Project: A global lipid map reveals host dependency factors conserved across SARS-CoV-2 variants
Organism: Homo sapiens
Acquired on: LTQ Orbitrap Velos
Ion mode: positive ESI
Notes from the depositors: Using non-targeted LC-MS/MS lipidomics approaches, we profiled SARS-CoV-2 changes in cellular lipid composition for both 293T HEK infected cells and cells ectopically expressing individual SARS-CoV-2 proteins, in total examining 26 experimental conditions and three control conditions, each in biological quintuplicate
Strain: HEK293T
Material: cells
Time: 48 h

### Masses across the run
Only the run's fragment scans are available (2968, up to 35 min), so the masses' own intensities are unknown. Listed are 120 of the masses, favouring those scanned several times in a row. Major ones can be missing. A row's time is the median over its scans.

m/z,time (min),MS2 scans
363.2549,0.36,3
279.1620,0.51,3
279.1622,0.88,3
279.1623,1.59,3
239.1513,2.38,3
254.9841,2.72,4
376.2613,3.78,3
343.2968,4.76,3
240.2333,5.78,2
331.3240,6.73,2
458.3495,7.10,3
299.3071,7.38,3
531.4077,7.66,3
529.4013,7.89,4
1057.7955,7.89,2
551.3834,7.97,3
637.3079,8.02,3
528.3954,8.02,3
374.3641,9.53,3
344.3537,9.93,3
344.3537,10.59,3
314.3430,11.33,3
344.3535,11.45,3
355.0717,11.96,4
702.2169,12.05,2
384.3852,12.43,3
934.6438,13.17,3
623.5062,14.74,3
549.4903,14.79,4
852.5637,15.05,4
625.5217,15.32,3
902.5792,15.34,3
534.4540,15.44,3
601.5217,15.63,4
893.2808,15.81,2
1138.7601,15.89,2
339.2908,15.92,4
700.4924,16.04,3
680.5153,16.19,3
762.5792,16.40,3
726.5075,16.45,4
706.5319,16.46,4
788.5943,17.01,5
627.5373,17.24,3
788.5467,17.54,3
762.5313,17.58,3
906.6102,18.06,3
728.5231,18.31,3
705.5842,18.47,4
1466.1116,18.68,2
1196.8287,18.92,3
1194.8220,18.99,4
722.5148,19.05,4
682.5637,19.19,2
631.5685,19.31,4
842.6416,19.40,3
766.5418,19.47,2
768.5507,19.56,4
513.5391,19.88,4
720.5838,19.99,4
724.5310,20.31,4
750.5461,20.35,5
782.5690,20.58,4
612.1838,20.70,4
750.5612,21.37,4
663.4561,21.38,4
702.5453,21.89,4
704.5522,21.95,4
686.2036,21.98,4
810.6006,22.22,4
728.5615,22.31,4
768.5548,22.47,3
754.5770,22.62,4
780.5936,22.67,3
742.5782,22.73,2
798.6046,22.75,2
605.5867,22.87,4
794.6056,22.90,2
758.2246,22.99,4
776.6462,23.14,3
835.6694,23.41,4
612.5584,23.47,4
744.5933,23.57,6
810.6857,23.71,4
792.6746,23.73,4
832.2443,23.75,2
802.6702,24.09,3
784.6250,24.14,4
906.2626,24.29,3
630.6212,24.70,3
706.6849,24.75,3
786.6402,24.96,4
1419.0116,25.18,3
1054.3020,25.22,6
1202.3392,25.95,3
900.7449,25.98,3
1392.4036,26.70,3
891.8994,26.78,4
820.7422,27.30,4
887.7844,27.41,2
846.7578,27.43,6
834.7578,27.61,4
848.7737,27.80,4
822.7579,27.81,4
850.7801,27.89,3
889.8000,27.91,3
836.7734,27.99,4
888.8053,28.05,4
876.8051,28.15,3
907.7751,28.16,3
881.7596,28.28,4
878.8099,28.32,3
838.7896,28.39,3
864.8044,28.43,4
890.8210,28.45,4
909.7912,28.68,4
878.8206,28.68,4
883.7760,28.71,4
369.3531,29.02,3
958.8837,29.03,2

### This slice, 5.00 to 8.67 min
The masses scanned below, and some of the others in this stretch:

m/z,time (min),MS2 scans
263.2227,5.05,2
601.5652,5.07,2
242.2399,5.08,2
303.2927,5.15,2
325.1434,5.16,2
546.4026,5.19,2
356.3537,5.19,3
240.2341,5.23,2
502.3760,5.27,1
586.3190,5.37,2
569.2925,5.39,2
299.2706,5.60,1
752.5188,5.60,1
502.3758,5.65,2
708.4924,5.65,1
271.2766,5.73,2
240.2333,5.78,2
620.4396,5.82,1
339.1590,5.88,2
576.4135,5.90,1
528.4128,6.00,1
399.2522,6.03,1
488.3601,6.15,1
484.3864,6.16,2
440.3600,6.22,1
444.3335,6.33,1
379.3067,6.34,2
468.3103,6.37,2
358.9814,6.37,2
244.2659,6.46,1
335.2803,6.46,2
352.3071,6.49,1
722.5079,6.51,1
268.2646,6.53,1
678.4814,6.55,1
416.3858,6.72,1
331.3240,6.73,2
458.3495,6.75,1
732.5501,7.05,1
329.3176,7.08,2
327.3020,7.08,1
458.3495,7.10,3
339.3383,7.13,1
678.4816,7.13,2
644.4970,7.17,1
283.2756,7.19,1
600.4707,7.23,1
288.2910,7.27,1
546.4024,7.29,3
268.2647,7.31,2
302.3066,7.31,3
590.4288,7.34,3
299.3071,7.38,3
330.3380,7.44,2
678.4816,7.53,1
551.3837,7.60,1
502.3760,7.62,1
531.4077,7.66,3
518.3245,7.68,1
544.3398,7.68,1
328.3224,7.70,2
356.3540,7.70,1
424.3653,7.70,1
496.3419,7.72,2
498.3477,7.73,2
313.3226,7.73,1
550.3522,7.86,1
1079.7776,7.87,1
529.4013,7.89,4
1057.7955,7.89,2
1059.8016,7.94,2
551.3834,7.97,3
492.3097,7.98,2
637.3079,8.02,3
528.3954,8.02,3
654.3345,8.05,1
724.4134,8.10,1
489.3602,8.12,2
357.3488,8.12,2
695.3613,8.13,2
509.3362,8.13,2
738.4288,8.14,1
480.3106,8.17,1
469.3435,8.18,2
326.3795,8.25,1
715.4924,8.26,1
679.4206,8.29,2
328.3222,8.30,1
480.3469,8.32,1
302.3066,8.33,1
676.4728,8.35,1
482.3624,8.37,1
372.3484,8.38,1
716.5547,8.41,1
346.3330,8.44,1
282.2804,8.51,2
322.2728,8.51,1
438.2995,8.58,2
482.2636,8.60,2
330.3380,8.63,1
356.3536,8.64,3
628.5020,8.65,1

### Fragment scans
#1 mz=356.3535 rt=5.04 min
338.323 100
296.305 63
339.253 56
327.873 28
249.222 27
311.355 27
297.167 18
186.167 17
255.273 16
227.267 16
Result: Ion formula probably C22H46NO2+. Much of the strong signal is not assigned to this ion.

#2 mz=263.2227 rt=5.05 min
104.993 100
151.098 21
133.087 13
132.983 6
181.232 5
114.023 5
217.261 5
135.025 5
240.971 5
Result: Composition C14H31O4+; not identified further. A better scan would help confirm this. Much of the strong signal is not assigned to this ion.

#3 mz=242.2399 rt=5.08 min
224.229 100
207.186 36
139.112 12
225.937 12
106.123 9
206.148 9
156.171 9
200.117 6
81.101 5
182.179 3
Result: Precursor loses H2O to 224.229.

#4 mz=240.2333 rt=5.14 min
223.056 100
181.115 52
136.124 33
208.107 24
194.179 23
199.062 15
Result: Ion formula probably C15H30NO+. A better scan would help confirm this. Much of the strong signal is not assigned to this ion.

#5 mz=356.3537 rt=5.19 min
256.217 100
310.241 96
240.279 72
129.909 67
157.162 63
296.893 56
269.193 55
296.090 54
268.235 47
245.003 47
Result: Ion formula probably C22H46NO2+. Much of the strong signal is not assigned to this ion.

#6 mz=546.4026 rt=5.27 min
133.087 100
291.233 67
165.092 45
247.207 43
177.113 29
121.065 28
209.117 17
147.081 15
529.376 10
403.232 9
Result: Tentatively CCCCCCCCCc1ccc(OCCOCCOCCOCCOCCOCCOCCO)cc1 or a related isomer (C29H52O8, [M+NH4]+).
Possible structures for C29H52O8 [M+NH4]+ (probability):
- CCCCCCCCCc1ccc(OCCOCCOCCOCCOCCOCCOCCO)cc1: 21%
- CCCCCCC(C)(C)c1ccc(OCCOCCOCCOCCOCCOCCOCCO)cc1: 17%
- not listed: 62%
Assigned peaks:
- m/z 529.376 C29H53O8+
- m/z 291.233 C19H31O2+
- m/z 247.207 C17H27O+
- m/z 209.117 C12H17O3+
- m/z 165.092 C10H13O2+
- m/z 147.081 C10H11O+
- m/z 121.065 C8H9O+

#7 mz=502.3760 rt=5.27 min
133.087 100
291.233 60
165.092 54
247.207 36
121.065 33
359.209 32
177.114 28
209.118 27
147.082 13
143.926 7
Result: Tentatively CCCCCCCCCc1ccc(OCCOCCOCCOCCOCCOCCO)cc1 or a related isomer (C27H48O7, [M+NH4]+). Class: Benzene and substituted derivatives.
Possible structures for C27H48O7 [M+NH4]+ (probability):
- CCCCCCCCCc1ccc(OCCOCCOCCOCCOCCOCCO)cc1: 37%
- CCCCCCC(C)(C)c1ccc(OCCOCCOCCOCCOCCOCCO)cc1: 29%
- CCC(C)CCC(CC)c1ccc(OCCOCCOCCOCCOCCOCCO)cc1: 4%
- not listed: 30%
Assigned peaks:
- m/z 359.209 C18H31O7+
- m/z 247.207 C17H27O+
- m/z 209.118 C12H17O3+
- m/z 165.092 C10H13O2+
- m/z 147.082 C10H11O+
- m/z 121.065 C8H9O+

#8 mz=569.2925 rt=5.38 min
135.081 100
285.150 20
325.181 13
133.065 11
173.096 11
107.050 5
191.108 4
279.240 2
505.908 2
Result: Tentatively CC(C)(c1ccc(O)cc1)c1ccc(OCC(O)COc2ccc(C(C)(C)c3ccc(OCC4CO4)cc3)cc2)cc1 or a related isomer (C36H40O6, [M+H]+). Class: Benzene and substituted derivatives.
Assigned peaks:
- m/z 325.181 C21H25O3+
- m/z 285.150 C18H21O3+
- m/z 191.108 C12H15O2+
- m/z 173.096 C12H13O+
- m/z 135.081 C9H11O+
- m/z 133.065 C9H9O+
- m/z 107.050 C7H7O+

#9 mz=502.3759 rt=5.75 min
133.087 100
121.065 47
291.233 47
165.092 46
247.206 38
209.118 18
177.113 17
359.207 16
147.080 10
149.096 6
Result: Tentatively CCCCCCCCCc1ccc(OCCOCCOCCOCCOCCOCCO)cc1 or a related isomer (C27H48O7, [M+NH4]+). Class: Benzene and substituted derivatives.
Possible structures for C27H48O7 [M+NH4]+ (probability):
- CCCCCCCCCc1ccc(OCCOCCOCCOCCOCCOCCO)cc1: 37%
- CCCCCCC(C)(C)c1ccc(OCCOCCOCCOCCOCCOCCO)cc1: 29%
- CCC(C)CCC(CC)c1ccc(OCCOCCOCCOCCOCCOCCO)cc1: 4%
- not listed: 30%
Assigned peaks:
- m/z 359.207 C18H31O7+
- m/z 247.206 C17H27O+
- m/z 209.118 C12H17O3+
- m/z 165.092 C10H13O2+
- m/z 149.096 C10H13O+
- m/z 147.080 C10H11O+
- m/z 121.065 C8H9O+

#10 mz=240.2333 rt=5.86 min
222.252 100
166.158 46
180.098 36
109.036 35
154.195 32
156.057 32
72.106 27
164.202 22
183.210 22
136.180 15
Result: Ion formula probably C15H30NO+. A better scan would help confirm this. Much of the strong signal is not assigned to this ion.

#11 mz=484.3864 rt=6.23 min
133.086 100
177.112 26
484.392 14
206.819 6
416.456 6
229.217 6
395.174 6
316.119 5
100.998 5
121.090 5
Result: Tentatively CCCCCCCCCCOCCOCCOCCOCCOCCOCCOCCO or a related isomer (C24H50O8, [M+NH4]+). Class: Organooxygen compounds.
Assigned peaks:
- m/z 484.392 precursor
- m/z 229.217 C14H29O2+
- m/z 177.112 C8H17O4+
- m/z 133.086 C6H13O3+

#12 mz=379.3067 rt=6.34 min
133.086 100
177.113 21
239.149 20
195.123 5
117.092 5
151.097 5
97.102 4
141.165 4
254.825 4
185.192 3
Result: Tentatively 2-[2-[2-[2-(2-decoxyethoxy)ethoxy]ethoxy]ethoxy]ethanol, CCCCCCCCCCOCCOCCOCCOCCOCCO or a related isomer (C20H42O6, [M+H]+). Class: Organooxygen compounds.
Assigned peaks:
- m/z 239.149 C10H23O6+
- m/z 195.123 C8H19O5+
- m/z 177.113 C8H17O4+
- m/z 151.097 C6H15O4+
- m/z 141.165 C10H21+
- m/z 133.086 C6H13O3+
- m/z 117.092 C6H13O2+
- m/z 97.102 C7H13+

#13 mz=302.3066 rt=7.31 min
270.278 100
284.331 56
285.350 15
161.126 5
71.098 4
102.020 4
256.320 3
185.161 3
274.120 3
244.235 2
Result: Composition C18H40NO2+; not identified further.

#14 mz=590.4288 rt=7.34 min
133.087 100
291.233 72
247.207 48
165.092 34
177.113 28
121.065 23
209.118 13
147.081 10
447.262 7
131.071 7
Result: Tentatively CCCCCCCCCc1ccc(OCCOCCOCCOCCOCCOCCOCCOCCO)cc1 or a related isomer (C31H56O9, [M+NH4]+).
Possible structures for C31H56O9 [M+NH4]+ (probability):
- CCCCCCCCCc1ccc(OCCOCCOCCOCCOCCOCCOCCOCCO)cc1: 29%
- CCC(C)CCC(CC)c1ccc(OCCOCCOCCOCCOCCOCCOCCOCCO)cc1: 4%
- CCCCCCC(C)(C)c1ccc(OCCOCCOCCOCCOCCOCCOCCOCCO)cc1: 4%
- CCCCC(CCCC)c1ccc(OCCOCCOCCOCCOCCOCCOCCOCCO)cc1: 3%
- not listed: 60%
Assigned peaks:
- m/z 447.262 C22H39O9+
- m/z 291.233 C19H31O2+
- m/z 247.207 C17H27O+
- m/z 209.118 C12H17O3+
- m/z 165.092 C10H13O2+
- m/z 147.081 C10H11O+
- m/z 131.071 C6H11O3+
- m/z 121.065 C8H9O+

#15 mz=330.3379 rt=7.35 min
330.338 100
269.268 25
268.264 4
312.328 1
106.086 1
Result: Composition C20H44NO2+; not identified further. A better scan would help confirm this.

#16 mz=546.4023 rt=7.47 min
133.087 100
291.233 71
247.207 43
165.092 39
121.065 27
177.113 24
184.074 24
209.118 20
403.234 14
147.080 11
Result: Tentatively CCCCCCCCCc1ccc(OCCOCCOCCOCCOCCOCCOCCO)cc1 or a related isomer (C29H52O8, [M+NH4]+).
Possible structures for C29H52O8 [M+NH4]+ (probability):
- CCCCCCCCCc1ccc(OCCOCCOCCOCCOCCOCCOCCO)cc1: 21%
- CCCCCCC(C)(C)c1ccc(OCCOCCOCCOCCOCCOCCOCCO)cc1: 17%
- not listed: 62%
Assigned peaks:
- m/z 403.234 C20H35O8+
- m/z 291.233 C19H31O2+
- m/z 247.207 C17H27O+
- m/z 209.118 C12H17O3+
- m/z 165.092 C10H13O2+
- m/z 147.080 C10H11O+
- m/z 121.065 C8H9O+

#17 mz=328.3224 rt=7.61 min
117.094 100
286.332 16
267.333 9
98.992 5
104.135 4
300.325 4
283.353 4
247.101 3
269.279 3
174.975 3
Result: Ion formula probably C20H42NO2+. Much of the strong signal is not assigned to this ion.

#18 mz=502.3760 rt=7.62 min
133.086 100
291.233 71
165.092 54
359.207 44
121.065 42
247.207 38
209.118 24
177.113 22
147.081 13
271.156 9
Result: Tentatively CCCCCCCCCc1ccc(OCCOCCOCCOCCOCCOCCO)cc1 or a related isomer (C27H48O7, [M+NH4]+). Class: Benzene and substituted derivatives.
Possible structures for C27H48O7 [M+NH4]+ (probability):
- CCCCCCCCCc1ccc(OCCOCCOCCOCCOCCOCCO)cc1: 37%
- CCCCCCC(C)(C)c1ccc(OCCOCCOCCOCCOCCOCCO)cc1: 29%
- CCC(C)CCC(CC)c1ccc(OCCOCCOCCOCCOCCOCCO)cc1: 4%
- not listed: 30%
Assigned peaks:
- m/z 359.207 C18H31O7+
- m/z 247.207 C17H27O+
- m/z 209.118 C12H17O3+
- m/z 165.092 C10H13O2+
- m/z 147.081 C10H11O+
- m/z 121.065 C8H9O+

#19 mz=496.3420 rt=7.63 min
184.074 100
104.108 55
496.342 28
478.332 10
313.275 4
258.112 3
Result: LPC 16:0, C24H50NO7P, [M+H]+; lysophosphatidylcholine by its class-specific fragments.
Assigned peaks:
- m/z 496.342 precursor
- m/z 478.332 C24H49NO6P+
- m/z 184.074 C5H15NO4P+
- m/z 104.108 C5H14NO+

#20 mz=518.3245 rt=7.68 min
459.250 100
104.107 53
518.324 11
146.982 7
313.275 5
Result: Elutes with scan 19, and the two masses fit one molecule, C24H50NO7P, as [M+H]+ there and [M+Na]+ here. Probably LPC 16:0, C24H50NO7P, as [M+Na]+.
Assigned peaks:
- m/z 518.324 precursor
- m/z 459.250 C21H41NaO7P+
- m/z 313.275 C19H37O3+
- m/z 146.982 C2H5NaO4P+
- m/z 104.107 C5H14NO+

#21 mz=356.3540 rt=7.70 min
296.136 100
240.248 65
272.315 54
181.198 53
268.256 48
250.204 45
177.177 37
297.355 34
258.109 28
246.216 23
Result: Ion formula probably C22H46NO2+. Much of the strong signal is not assigned to this ion.

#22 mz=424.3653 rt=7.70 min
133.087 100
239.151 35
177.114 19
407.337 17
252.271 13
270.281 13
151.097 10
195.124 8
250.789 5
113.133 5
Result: [M+NH4]+ of C22H46O6; probably Laureth-5, CCCCCCCCCCCCOCCOCCOCCOCCOCCO or a near isomer. Class: Organooxygen compounds.
Assigned peaks:
- m/z 407.337 C22H47O6+
- m/z 239.151 C10H23O6+
- m/z 195.124 C8H19O5+
- m/z 151.097 C6H15O4+
- m/z 113.133 C8H17+

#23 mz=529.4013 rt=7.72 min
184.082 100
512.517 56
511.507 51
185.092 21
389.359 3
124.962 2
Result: Ion formula probably C32H53N2O4+. A better scan would help confirm this. Much of the strong signal is not assigned to this ion.

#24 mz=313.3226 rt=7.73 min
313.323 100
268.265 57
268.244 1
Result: Likely formula C19H40N2O ([M+H]+, ion C19H41N2O+).
Possible structures for C19H40N2O [M+H]+ (probability):
- N-[3-(dimethylamino)propyl]tetradecanamide, CCCCCCCCCCCCCC(=O)NCCCN(C)C: 43%
- N-[2-(dimethylamino)ethyl]pentadecanamide, CCCCCCCCCCCCCCC(=O)NCCN(C)C: 8%
- N-[2-(dimethylamino)ethyl]-N-methyltetradecanamide, CCCCCCCCCCCCCC(=O)N(C)CCN(C)C: 6%
- N-[3-(dimethylamino)propyl]-2-hexyloctanamide, CCCCCCC(CCCCCC)C(=O)NCCCN(C)C: 5%
- not listed: 38%
Assigned peaks:
- m/z 313.323 precursor
- m/z 268.265 C17H34NO+

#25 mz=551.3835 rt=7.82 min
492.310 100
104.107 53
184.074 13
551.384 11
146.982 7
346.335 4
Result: Ion formula probably C32H52N2NaO4+. Another ion of the same compound would help confirm this.
Assigned peaks:
- m/z 551.384 precursor
- m/z 492.310 C29H43NNaO4+
- m/z 104.107 C5H14NO+

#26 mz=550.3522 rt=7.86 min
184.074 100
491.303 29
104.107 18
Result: Likely formula C27H52NO8P ([M+H]+, ion C27H53NO8P+). Class: Glycerophospholipids.
Possible structures for C27H53NO8P [M+H]+ (probability):
- CCCCCCCCC=CCCCCCCCC(=O)OCC(COP(=O)(O)OCC[N+](C)(C)C)OC=O: 18%
- CCCCCCCCC=CCCCCCCCC(=O)OC(COC=O)COP(=O)(O)OCC[N+](C)(C)C: 6%
- not listed: 76%
Assigned peaks:
- m/z 184.074 C5H15NO4P+
- m/z 104.107 C5H14NO+

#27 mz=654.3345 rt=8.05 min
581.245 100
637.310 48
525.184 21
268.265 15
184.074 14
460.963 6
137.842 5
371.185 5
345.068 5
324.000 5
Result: Ion formula probably C33H54NO8P2+.
Possible structures for C33H50O8P2 [M+NH4]+ (probability):
- CC(C)(C)c1ccc(OP2(=O)OCC3(CO2)COP(=O)(Oc2ccc(C(C)(C)C)cc2C(C)(C)C)OC3)c(C(C)(C)C)c1: 33%
- not listed: 67%
Assigned peaks:
- m/z 637.310 C33H51O8P2+
- m/z 581.245 C29H43O8P2+
- m/z 525.184 C25H35O8P2+
- m/z 345.068 C21H14O3P+
- m/z 268.265 C17H34NO+
- m/z 184.074 C5H15NO4P+

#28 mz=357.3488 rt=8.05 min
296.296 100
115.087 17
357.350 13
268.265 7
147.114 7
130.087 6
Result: Likely formula C21H44N2O2 ([M+H]+, ion C21H45N2O2+).
Possible structures for C21H44N2O2 [M+H]+ (probability):
- 3-(hexadecanoylamino)-N,N-dimethylpropan-1-amine oxide, CCCCCCCCCCCCCCCC(=O)NCCC[N+](C)(C)[O-]: 15%
- N-[3-(2-hydroxyethylamino)propyl]hexadecanamide, CCCCCCCCCCCCCCCC(=O)NCCCNCCO: 7%
- not listed: 78%
Assigned peaks:
- m/z 357.350 precursor
- m/z 296.296 C19H38NO+
- m/z 268.265 C17H34NO+
- m/z 147.114 C6H15N2O2+
- m/z 130.087 C6H12NO2+
- m/z 115.087 C5H11N2O+

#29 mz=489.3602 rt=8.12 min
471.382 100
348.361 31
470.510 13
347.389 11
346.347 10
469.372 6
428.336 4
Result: Composition C30H49O5+; not identified further. A better scan would help confirm this. Much of the strong signal is not assigned to this ion.

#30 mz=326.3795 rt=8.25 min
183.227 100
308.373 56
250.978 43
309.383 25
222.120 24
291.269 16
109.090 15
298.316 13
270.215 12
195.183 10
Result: Ion formula probably C22H48N+. A better scan would help confirm this. Much of the strong signal is not assigned to this ion.

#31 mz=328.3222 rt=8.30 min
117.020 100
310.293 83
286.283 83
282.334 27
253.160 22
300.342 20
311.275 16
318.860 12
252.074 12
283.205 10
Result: Ion formula probably C20H42NO2+. Much of the strong signal is not assigned to this ion.

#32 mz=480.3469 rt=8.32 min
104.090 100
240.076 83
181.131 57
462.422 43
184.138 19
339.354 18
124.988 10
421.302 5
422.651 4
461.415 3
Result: Ion formula probably C24H51NO6P+. A better scan would help confirm this. Much of the strong signal is not assigned to this ion.

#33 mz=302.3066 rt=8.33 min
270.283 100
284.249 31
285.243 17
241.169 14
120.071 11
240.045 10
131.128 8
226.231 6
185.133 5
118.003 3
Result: Composition C18H40NO2+; not identified further. Much of the strong signal is not assigned to this ion.

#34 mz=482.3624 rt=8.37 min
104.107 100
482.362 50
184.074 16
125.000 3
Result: Probably LPC O-16:0, C24H52NO6P, as [M+H]+.
Assigned peaks:
- m/z 482.362 precursor
- m/z 184.074 C5H15NO4P+
- m/z 104.107 C5H14NO+

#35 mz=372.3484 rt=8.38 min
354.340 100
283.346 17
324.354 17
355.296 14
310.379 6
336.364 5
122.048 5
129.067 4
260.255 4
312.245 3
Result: Composition C22H46NO3+; not identified further.

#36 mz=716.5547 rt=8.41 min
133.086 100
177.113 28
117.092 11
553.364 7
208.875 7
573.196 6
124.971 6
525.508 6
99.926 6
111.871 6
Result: Ion formula probably C36H78NO12+. The call may need more than this one scan.
Possible structures for C36H74O12 [M+NH4]+ (probability):
- CCCCCCCCCCCCCCOCCOCCOCCOCCOCCOCCOCCOCCOCCOCCOCCO: 28%
- not listed: 72%
Assigned peaks:
- m/z 177.113 C8H17O4+
- m/z 133.086 C6H13O3+
- m/z 117.092 C6H13O2+

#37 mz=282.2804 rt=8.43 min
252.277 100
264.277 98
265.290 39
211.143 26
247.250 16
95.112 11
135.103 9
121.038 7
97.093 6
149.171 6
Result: Ion formula probably C18H36NO+. Much of the strong signal is not assigned to this ion.

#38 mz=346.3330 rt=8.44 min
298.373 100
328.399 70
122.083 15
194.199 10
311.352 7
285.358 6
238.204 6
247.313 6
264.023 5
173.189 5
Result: Ion formula probably C20H44NO3+. Much of the strong signal is not assigned to this ion.

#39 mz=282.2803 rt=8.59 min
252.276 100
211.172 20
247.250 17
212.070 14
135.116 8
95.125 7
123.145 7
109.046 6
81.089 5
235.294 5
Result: Ion formula probably C18H36NO+. Much of the strong signal is not assigned to this ion.

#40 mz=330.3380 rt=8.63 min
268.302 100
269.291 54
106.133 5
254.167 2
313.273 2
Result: Ion formula probably C20H44NO2+. A better scan would help confirm this.
Assigned peaks:
- m/z 268.302 C18H38N+

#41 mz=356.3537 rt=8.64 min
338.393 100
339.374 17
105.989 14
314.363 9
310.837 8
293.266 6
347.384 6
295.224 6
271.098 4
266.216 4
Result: Ion formula probably C22H46NO2+. Much of the strong signal is not assigned to this ion.

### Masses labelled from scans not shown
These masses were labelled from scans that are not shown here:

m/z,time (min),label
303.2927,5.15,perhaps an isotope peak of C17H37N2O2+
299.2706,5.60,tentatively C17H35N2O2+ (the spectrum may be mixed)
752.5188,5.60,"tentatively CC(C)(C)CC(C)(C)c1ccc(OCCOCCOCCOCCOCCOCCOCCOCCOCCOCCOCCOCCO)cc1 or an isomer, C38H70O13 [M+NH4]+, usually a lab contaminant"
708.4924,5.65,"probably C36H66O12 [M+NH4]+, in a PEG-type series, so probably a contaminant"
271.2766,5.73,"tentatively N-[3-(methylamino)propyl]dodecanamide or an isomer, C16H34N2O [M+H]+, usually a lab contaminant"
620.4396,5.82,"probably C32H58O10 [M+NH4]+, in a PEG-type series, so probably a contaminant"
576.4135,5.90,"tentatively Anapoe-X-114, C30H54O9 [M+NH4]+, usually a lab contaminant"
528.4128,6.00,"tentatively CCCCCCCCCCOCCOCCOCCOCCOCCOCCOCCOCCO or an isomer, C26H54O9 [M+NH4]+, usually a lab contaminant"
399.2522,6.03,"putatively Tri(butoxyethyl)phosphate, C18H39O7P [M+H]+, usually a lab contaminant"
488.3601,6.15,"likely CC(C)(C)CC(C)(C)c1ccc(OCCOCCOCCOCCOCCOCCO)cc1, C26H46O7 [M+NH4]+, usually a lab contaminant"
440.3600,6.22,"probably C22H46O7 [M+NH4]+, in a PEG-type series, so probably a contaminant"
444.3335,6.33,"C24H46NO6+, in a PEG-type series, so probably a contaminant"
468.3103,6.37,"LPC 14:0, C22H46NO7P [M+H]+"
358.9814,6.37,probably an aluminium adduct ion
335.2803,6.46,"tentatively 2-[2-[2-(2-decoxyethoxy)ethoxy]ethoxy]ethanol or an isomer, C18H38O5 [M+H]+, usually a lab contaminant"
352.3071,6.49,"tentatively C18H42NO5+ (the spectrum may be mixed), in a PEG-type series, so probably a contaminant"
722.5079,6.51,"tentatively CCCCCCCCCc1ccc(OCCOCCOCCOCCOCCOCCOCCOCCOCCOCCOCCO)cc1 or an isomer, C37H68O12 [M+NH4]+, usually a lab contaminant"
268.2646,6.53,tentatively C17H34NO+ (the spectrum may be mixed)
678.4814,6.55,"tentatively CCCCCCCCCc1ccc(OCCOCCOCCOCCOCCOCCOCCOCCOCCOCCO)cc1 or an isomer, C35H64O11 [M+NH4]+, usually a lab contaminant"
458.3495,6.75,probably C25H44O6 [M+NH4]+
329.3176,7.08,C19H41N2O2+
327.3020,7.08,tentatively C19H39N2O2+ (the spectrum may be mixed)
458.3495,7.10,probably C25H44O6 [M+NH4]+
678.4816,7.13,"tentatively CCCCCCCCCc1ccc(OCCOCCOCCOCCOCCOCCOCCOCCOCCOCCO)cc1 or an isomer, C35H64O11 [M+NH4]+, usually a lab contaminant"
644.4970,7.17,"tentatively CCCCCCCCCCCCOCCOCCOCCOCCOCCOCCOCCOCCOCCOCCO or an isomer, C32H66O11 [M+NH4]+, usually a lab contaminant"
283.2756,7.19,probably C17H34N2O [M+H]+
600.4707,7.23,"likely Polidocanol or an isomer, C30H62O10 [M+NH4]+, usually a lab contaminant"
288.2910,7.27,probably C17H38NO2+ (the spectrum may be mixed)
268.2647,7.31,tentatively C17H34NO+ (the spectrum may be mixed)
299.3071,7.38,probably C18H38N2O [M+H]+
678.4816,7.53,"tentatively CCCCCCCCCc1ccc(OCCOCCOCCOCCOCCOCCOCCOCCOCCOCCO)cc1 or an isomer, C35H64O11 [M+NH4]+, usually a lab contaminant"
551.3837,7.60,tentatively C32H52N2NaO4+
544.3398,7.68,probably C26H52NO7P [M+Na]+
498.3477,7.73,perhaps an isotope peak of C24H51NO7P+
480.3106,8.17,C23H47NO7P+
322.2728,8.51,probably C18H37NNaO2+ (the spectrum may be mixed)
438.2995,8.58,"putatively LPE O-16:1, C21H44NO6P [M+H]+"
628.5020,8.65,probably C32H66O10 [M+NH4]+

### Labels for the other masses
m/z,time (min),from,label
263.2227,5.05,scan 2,probably C14H31O4+ (the spectrum may be mixed)
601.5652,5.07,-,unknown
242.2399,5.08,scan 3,unknown
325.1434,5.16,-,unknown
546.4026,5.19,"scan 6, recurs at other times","tentatively CCCCCCCCCc1ccc(OCCOCCOCCOCCOCCOCCOCCO)cc1 or an isomer, C29H52O8 [M+NH4]+, usually a lab contaminant (perhaps background, or a peak's tail)"
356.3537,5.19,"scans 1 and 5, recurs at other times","tentatively C22H46NO2+ (the spectrum may be mixed) (perhaps background, or a peak's tail)"
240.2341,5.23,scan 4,tentatively C15H30NO+ (the spectrum may be mixed)
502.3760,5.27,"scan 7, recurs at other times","tentatively CCCCCCCCCc1ccc(OCCOCCOCCOCCOCCOCCO)cc1 or an isomer, C27H48O7 [M+NH4]+, usually a lab contaminant (perhaps background, or a peak's tail)"
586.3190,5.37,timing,"probably [M+NH4]+ of the molecule that gives 569.2925 (C36H40O6), usually a lab contaminant"
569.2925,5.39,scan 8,"tentatively CC(C)(c1ccc(O)cc1)c1ccc(OCC(O)COc2ccc(C(C)(C)c3ccc(OCC4CO4)cc3)cc2)cc1 or an isomer, C36H40O6 [M+H]+, usually a lab contaminant"
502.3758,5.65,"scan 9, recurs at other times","tentatively CCCCCCCCCc1ccc(OCCOCCOCCOCCOCCOCCO)cc1 or an isomer, C27H48O7 [M+NH4]+, usually a lab contaminant (perhaps background, or a peak's tail)"
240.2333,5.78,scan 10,tentatively C15H30NO+ (the spectrum may be mixed)
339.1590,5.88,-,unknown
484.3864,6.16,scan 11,"tentatively CCCCCCCCCCOCCOCCOCCOCCOCCOCCOCCO or an isomer, C24H50O8 [M+NH4]+, usually a lab contaminant"
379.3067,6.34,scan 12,"tentatively 2-[2-[2-[2-(2-decoxyethoxy)ethoxy]ethoxy]ethoxy]ethanol or an isomer, C20H42O6 [M+H]+, usually a lab contaminant"
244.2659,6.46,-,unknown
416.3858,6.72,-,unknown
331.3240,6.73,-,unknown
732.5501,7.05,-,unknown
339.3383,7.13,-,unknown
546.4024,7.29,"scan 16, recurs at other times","tentatively CCCCCCCCCc1ccc(OCCOCCOCCOCCOCCOCCOCCO)cc1 or an isomer, C29H52O8 [M+NH4]+, usually a lab contaminant (perhaps background, or a peak's tail)"
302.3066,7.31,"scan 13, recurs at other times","probably C18H40NO2+ (perhaps background, or a peak's tail)"
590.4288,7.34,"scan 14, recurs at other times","tentatively CCCCCCCCCc1ccc(OCCOCCOCCOCCOCCOCCOCCOCCO)cc1 or an isomer, C31H56O9 [M+NH4]+, usually a lab contaminant (perhaps background, or a peak's tail)"
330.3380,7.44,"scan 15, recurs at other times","probably C20H44NO2+ (perhaps background, or a peak's tail)"
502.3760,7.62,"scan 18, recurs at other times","tentatively CCCCCCCCCc1ccc(OCCOCCOCCOCCOCCOCCO)cc1 or an isomer, C27H48O7 [M+NH4]+, usually a lab contaminant (perhaps background, or a peak's tail)"
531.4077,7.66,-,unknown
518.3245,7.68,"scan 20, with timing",probably [M+Na]+ of the molecule that gives 496.3419 (LPC 16:0)
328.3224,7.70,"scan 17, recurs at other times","tentatively C20H42NO2+ (the spectrum may be mixed) (perhaps background, or a peak's tail)"
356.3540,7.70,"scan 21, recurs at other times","tentatively C22H46NO2+ (the spectrum may be mixed) (perhaps background, or a peak's tail)"
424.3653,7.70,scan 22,"likely Laureth-5 or an isomer, C22H46O6 [M+NH4]+, usually a lab contaminant"
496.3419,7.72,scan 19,"LPC 16:0, C24H50NO7P [M+H]+"
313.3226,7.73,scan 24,probably C19H40N2O [M+H]+
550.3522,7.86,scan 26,probably C27H52NO8P [M+H]+
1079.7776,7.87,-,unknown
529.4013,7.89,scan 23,tentatively C32H53N2O4+ (the spectrum may be mixed)
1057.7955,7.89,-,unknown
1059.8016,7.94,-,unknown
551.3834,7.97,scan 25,tentatively C32H52N2NaO4+
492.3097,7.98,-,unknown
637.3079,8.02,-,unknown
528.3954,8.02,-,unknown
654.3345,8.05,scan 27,tentatively C33H54NO8P2+
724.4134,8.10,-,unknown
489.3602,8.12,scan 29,probably C30H49O5+ (the spectrum may be mixed)
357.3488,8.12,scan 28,probably C21H44N2O2 [M+H]+
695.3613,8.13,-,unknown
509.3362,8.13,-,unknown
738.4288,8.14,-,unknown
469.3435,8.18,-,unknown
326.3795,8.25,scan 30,tentatively C22H48N+ (the spectrum may be mixed)
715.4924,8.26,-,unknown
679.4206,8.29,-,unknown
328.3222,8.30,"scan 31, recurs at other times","tentatively C20H42NO2+ (the spectrum may be mixed) (perhaps background, or a peak's tail)"
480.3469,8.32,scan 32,tentatively C24H51NO6P+ (the spectrum may be mixed)
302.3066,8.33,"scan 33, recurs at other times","probably C18H40NO2+ (the spectrum may be mixed) (perhaps background, or a peak's tail)"
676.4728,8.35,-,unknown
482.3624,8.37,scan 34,"likely LPC O-16:0, C24H52NO6P [M+H]+"
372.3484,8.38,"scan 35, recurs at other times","probably C22H46NO3+ (perhaps background, or a peak's tail)"
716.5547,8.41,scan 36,tentatively C36H78NO12+
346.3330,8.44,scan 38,tentatively C20H44NO3+ (the spectrum may be mixed)
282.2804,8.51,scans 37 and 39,tentatively C18H36NO+ (the spectrum may be mixed)
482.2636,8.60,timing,probably [M+2Na-H]+ of the molecule that gives 438.2995 (putatively LPE O-16:1)
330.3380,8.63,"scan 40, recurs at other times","tentatively C20H44NO2+ (perhaps background, or a peak's tail)"
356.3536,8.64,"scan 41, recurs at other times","tentatively C22H46NO2+ (the spectrum may be mixed) (perhaps background, or a peak's tail)"

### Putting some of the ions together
- At 5.39 min, 2 masses probably come from one molecule, tentatively CC(C)(c1ccc(O)cc1)c1ccc(OCC(O)COc2ccc(C(C)(C)c3ccc(OCC4CO4)cc3)cc2)cc1 or an isomer (C36H40O6), usually a lab contaminant: 569.2925 [M+H]+ and 586.3190 [M+NH4]+.
- At 7.72 min, 2 masses probably come from one molecule, LPC 16:0 (C24H50NO7P): 496.3419 [M+H]+ and 518.3245 [M+Na]+.
- At 8.58 min, 2 masses probably come from one molecule, putatively LPE O-16:1 (C21H44NO6P): 438.2995 [M+H]+ and 482.2636 [M+2Na-H]+.